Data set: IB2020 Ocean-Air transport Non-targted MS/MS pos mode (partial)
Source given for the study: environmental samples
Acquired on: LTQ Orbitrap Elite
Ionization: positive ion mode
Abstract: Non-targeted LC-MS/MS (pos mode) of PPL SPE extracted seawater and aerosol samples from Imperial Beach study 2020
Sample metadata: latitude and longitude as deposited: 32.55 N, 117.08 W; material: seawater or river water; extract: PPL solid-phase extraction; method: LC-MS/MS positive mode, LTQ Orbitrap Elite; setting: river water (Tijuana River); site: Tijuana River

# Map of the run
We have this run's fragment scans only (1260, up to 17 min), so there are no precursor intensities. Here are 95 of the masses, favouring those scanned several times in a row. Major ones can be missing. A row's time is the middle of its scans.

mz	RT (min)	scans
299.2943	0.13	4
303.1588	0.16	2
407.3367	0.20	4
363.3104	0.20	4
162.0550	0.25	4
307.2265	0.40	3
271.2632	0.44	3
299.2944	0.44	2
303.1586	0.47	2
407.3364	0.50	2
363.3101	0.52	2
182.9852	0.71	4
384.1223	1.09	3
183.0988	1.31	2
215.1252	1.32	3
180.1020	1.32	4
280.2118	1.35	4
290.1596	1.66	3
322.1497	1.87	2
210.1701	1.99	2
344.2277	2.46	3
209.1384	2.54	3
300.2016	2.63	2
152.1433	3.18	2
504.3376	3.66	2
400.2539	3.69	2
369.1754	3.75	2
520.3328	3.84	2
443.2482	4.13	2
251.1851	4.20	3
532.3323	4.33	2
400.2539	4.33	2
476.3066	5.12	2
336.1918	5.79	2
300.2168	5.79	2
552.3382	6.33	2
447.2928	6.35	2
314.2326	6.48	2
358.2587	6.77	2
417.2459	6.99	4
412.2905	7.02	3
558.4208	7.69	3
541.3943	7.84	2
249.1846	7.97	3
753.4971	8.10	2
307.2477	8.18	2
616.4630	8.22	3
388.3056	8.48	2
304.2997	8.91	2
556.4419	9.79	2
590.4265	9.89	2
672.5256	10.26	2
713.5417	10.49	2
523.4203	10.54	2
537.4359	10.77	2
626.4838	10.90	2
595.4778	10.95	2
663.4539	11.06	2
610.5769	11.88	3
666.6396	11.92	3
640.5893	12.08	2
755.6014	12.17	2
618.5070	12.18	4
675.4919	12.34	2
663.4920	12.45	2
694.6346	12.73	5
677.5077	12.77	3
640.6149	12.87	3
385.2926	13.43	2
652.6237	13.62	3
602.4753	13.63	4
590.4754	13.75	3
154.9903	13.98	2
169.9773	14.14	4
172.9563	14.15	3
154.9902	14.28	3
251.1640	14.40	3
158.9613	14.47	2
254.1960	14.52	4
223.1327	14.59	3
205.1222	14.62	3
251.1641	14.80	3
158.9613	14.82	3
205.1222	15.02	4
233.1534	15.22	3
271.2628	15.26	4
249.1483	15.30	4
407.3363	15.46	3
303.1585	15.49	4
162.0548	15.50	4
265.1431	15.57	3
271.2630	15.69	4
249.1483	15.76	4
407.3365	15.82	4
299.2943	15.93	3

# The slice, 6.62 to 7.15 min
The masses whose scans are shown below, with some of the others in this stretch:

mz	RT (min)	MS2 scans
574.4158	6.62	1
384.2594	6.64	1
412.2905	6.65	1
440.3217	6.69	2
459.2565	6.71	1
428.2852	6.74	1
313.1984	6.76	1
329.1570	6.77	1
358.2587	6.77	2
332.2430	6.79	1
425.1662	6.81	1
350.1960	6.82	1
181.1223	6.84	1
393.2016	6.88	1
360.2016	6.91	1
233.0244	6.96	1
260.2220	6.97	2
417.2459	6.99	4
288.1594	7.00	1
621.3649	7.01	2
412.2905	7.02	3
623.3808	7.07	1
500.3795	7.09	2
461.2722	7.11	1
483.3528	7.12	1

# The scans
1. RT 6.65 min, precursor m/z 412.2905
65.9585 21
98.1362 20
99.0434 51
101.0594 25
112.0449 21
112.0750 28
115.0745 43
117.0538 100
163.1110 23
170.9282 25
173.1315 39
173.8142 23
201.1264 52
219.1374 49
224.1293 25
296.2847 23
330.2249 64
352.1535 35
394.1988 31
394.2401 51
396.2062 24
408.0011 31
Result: Ion formula C19H42NO8+; adduct and structure open. Class: Fatty Acyls. A better scan would help confirm this.
Assigned peaks:
330.2249 C17H32NO5+
219.1374 C14H19O2+
201.1264 C14H17O+
173.1315 C13H17+
163.1110 C11H15O+
117.0538 C5H9O3+
115.0745 C6H11O2+
101.0594 C5H9O2+
99.0434 C5H7O2+

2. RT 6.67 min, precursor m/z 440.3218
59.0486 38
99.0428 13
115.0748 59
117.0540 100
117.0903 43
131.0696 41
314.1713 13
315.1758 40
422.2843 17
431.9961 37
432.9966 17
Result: Best ion formula, uncertain: C21H46NO8+.
Assigned peaks:
131.0696 C6H11O3+
117.0903 C6H13O2+
117.0540 C5H9O3+
115.0748 C6H11O2+
99.0428 C5H7O2+
59.0486 C3H7O+

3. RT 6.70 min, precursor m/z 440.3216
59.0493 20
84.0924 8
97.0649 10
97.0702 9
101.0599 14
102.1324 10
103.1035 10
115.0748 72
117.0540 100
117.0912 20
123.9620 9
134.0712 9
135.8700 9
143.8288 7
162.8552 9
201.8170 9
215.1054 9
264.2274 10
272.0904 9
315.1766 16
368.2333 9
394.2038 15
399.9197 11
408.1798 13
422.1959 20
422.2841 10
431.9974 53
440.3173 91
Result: Ion C21H46NO8+, likely [M+NH4]+ of C21H42O8; structure open. Class: Organooxygen compounds. A better scan would help confirm this.
Assigned peaks:
440.3173 C21H46NO8+ (precursor)
215.1054 C14H15O2+
117.0912 C6H13O2+
117.0540 C5H9O3+
115.0748 C6H11O2+
101.0599 C5H9O2+
97.0649 C6H9O+
59.0493 C3H7O+
Candidates for C21H42O8 [M+NH4]+, with the chance of each:
CC(O)COC(C)COC(C)COC(C)COC(C)COC(C)COCC1CO1 (in silico): 11%
not listed: 89%

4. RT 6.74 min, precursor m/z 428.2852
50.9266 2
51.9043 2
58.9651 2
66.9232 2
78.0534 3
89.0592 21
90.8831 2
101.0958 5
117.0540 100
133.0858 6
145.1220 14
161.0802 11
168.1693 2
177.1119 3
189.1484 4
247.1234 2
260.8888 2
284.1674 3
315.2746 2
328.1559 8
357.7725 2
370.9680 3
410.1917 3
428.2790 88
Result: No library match. Formula candidates: C19H42NO9+, score 0.56. If C19H42NO9+: assigned product ions: 189.1484 C10H21O3+, 161.0802 C7H13O4+, 145.1220 C8H17O2+, 133.0858 C6H13O3+, 117.0540 C5H9O3+, 101.0958 C6H13O+, 89.0592 C4H9O2+.

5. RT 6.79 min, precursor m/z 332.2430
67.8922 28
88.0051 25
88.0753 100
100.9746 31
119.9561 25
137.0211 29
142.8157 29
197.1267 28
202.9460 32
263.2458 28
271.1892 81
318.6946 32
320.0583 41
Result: Best ion formula, uncertain: C17H34NO5+. A better scan would help confirm this.

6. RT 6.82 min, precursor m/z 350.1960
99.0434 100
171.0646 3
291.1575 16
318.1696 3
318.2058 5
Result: Best ion formula, uncertain: C19H28NO5+.
Assigned peaks:
291.1575 C17H23O4+ loss of C2H5NO
99.0434 C5H7O2+

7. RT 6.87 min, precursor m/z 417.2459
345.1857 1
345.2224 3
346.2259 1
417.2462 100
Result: Best ion formula, uncertain: C19H38NaO8+.
Assigned peaks:
417.2462 C19H38NaO8+ (precursor)
345.2224 C16H34NaO6+ loss of C3H4O2
345.1857 C15H30NaO7+ loss of C4H8O

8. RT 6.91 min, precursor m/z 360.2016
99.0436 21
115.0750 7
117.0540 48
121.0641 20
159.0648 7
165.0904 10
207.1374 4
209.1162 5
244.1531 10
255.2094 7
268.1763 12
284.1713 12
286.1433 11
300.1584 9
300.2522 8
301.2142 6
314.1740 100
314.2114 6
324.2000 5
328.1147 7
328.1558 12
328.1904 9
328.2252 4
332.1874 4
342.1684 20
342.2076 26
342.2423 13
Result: Ion formula C17H30NO7+; adduct and structure open. A better scan would help confirm this.

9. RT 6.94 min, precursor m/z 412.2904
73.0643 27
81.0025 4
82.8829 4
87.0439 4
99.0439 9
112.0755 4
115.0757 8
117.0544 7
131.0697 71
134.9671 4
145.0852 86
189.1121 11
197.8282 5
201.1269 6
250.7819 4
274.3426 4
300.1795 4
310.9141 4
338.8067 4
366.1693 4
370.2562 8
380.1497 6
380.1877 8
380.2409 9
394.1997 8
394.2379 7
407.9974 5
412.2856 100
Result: Ion C19H42NO8+, likely [M+NH4]+ of C19H38O8; structure open. A better scan would help confirm this.
Assigned peaks:
412.2856 C19H42NO8+ (precursor)
201.1269 C14H17O+
189.1121 C9H17O4+
145.0852 C7H13O3+
131.0697 C6H11O3+
117.0544 C5H9O3+
115.0757 C6H11O2+
99.0439 C5H7O2+
87.0439 C4H7O2+
73.0643 C4H9O+

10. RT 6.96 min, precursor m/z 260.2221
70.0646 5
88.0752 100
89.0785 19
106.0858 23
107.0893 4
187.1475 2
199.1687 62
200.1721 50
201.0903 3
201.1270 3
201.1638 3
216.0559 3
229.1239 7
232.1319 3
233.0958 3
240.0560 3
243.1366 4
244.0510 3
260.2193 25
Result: Best ion formula, uncertain: C14H30NO3+. The call may need more than this one scan.
Assigned peaks:
260.2193 C14H30NO3+ (precursor)
199.1687 C12H23O2+ loss of C2H7NO
106.0858 C4H12NO2+ loss of C10H18O
88.0752 C4H10NO+ loss of C10H20O2
70.0646 C4H8N+ loss of C10H22O3
Candidates for C14H29NO3 [M+H]+, with the chance of each:
N,N-bis(2-hydroxyethyl)decanamide, CCCCCCCCCC(=O)N(CCO)CCO: 22%
not listed: 78%

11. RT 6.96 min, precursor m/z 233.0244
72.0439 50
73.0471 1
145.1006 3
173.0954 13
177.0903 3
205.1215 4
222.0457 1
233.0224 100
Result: Likely Diuron, CN(C)C(=O)Nc1ccc(Cl)c(Cl)c1 (C9H10Cl2N2O, [M+H]+). Class: Benzene and substituted derivatives.
Assigned peaks:
233.0224 C9H11Cl2N2O+ (precursor)
72.0439 C3H6NO+ loss of C6H5Cl2N
Candidates for C9H10Cl2N2O [M+H]+, with the chance of each:
Diuron, CN(C)C(=O)Nc1ccc(Cl)c(Cl)c1: 88%
not listed: 12%

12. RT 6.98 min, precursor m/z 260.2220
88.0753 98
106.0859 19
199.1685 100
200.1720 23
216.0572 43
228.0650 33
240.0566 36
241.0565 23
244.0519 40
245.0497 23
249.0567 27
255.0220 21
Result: Best ion formula, uncertain: C14H30NO3+. The call may need more than this one scan.

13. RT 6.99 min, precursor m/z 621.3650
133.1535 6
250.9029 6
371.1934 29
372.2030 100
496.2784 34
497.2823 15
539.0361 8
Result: Ion C35H49N4O6+, likely [M+H]+ of C35H48N4O6; structure open. Class: Tetrapyrroles and derivatives.
Assigned peaks:
496.2784 C28H38N3O5+ loss of C7H11NO
372.2030 C21H28N2O4+•
371.1934 C21H27N2O4+
Candidates for C35H48N4O6 [M+H]+, with the chance of each:
CCC1=C(C)C(Cc2[nH]c(C=C3N=C(CC4NC(=O)C(C)C4CC)C(C)=C3CCC(=O)OC)c(CCC(=O)OC)c2C)NC1=O (in silico): 18%
not listed: 82%

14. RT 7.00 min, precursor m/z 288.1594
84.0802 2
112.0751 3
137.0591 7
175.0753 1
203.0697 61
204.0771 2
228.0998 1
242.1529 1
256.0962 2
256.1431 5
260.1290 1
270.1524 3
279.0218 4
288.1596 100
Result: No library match. Formula candidates: C17H22NO3+, score 0.96. If right, neutral C17H21NO3, [M+H]+. If C17H22NO3+: fragments: 203.0697 C12H11O3+, 137.0591 C8H9O2+, 112.0751 C6H10NO+.

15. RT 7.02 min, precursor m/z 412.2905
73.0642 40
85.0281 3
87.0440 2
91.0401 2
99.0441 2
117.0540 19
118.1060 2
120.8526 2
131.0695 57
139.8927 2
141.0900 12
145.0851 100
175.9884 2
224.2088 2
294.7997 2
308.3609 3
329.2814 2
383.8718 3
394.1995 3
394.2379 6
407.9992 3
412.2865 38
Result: Ion C19H42NO8+, likely [M+NH4]+ of C19H38O8; structure open. A better scan would help confirm this.
Assigned peaks:
412.2865 C19H42NO8+ (precursor)
145.0851 C7H13O3+
141.0900 C8H13O2+
131.0695 C6H11O3+
117.0540 C5H9O3+
73.0642 C4H9O+

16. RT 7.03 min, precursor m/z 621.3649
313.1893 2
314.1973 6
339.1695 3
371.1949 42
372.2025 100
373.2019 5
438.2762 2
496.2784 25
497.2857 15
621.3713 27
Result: Ion C35H49N4O6+, likely [M+H]+ of C35H48N4O6; structure open. Class: Tetrapyrroles and derivatives.
Assigned peaks:
496.2784 C28H38N3O5+ loss of C7H11NO
372.2025 C21H28N2O4+•
371.1949 C21H27N2O4+
Candidates for C35H48N4O6 [M+H]+, with the chance of each:
CCC1=C(C)C(Cc2[nH]c(C=C3N=C(CC4NC(=O)C(C)C4CC)C(C)=C3CCC(=O)OC)c(CCC(=O)OC)c2C)NC1=O (in silico): 18%
not listed: 82%

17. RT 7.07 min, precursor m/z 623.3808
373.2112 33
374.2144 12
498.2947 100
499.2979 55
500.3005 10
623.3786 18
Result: Best ion formula, uncertain: C35H51N4O6+.
Assigned peaks:
623.3786 C35H51N4O6+ (precursor)
373.2112 C21H29N2O4+

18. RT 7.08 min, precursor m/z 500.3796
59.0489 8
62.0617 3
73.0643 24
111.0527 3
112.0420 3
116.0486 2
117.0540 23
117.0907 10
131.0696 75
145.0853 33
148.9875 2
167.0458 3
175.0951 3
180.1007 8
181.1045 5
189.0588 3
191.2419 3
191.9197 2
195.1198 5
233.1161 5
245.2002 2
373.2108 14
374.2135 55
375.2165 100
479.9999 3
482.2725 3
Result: Best ion formula, uncertain: C24H54NO9+. A better scan would help confirm this.

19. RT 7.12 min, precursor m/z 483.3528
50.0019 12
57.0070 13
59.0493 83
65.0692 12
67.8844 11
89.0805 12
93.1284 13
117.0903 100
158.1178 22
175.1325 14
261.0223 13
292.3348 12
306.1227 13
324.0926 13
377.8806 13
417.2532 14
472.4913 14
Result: Likely PPG (8), CC(O)COC(C)COC(C)COC(C)COC(C)COC(C)COC(C)COC(C)CO (C24H50O9, [M+H]+). Class: Organooxygen compounds.
Assigned peaks:
175.1325 C9H19O3+
117.0903 C6H13O2+
59.0493 C3H7O+
Candidates for C24H50O9 [M+H]+, with the chance of each:
PPG (8), CC(O)COC(C)COC(C)COC(C)COC(C)COC(C)COC(C)COC(C)CO: 81%
CC(O)COC(C)COC(C)COC(C)COCC(C)OCC(C)OCC(C)OCC(C)O: 16%
not listed: 3%

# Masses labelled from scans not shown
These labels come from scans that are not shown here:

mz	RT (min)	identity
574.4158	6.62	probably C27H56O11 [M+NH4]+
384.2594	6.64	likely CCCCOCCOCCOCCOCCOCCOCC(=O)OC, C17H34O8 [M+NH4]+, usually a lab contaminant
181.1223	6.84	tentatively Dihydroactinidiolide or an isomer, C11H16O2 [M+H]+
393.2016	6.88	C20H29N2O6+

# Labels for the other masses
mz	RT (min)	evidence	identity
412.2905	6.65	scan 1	probably C19H42NO8+
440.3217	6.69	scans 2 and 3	probably C21H42O8 [M+NH4]+
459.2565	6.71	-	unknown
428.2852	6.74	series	probably an ethoxylated polymer, one of a series 44.026 Da apart in neutral mass
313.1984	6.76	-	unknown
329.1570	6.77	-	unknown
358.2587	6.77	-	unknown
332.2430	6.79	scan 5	tentatively C17H34NO5+
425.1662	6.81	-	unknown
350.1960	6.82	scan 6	tentatively C19H28NO5+
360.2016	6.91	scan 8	probably C17H30NO7+
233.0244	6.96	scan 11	likely Diuron, C9H10Cl2N2O [M+H]+
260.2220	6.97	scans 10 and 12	tentatively C14H30NO3+
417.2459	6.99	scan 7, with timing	probably [M+Na]+ of the molecule that gives 412.2905 (C19H38O8)
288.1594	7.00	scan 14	unknown
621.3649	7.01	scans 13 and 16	probably C35H48N4O6 [M+H]+
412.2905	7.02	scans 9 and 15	probably C19H38O8 [M+NH4]+
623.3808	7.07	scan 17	tentatively C35H51N4O6+
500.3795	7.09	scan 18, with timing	probably [M+NH4]+ of the molecule that gives 483.3528 (likely PPG (8)), usually a lab contaminant
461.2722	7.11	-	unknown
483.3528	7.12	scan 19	likely PPG (8), C24H50O9 [M+H]+, usually a lab contaminant

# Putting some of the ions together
- At 7.02 min, 2 masses probably come from one molecule, C19H38O8: 412.2905 [M+NH4]+ and 417.2459 [M+Na]+.
- At 7.12 min, 2 masses probably come from one molecule, likely PPG (8) (C24H50O9), usually a lab contaminant: 483.3528 [M+H]+ and 500.3795 [M+NH4]+.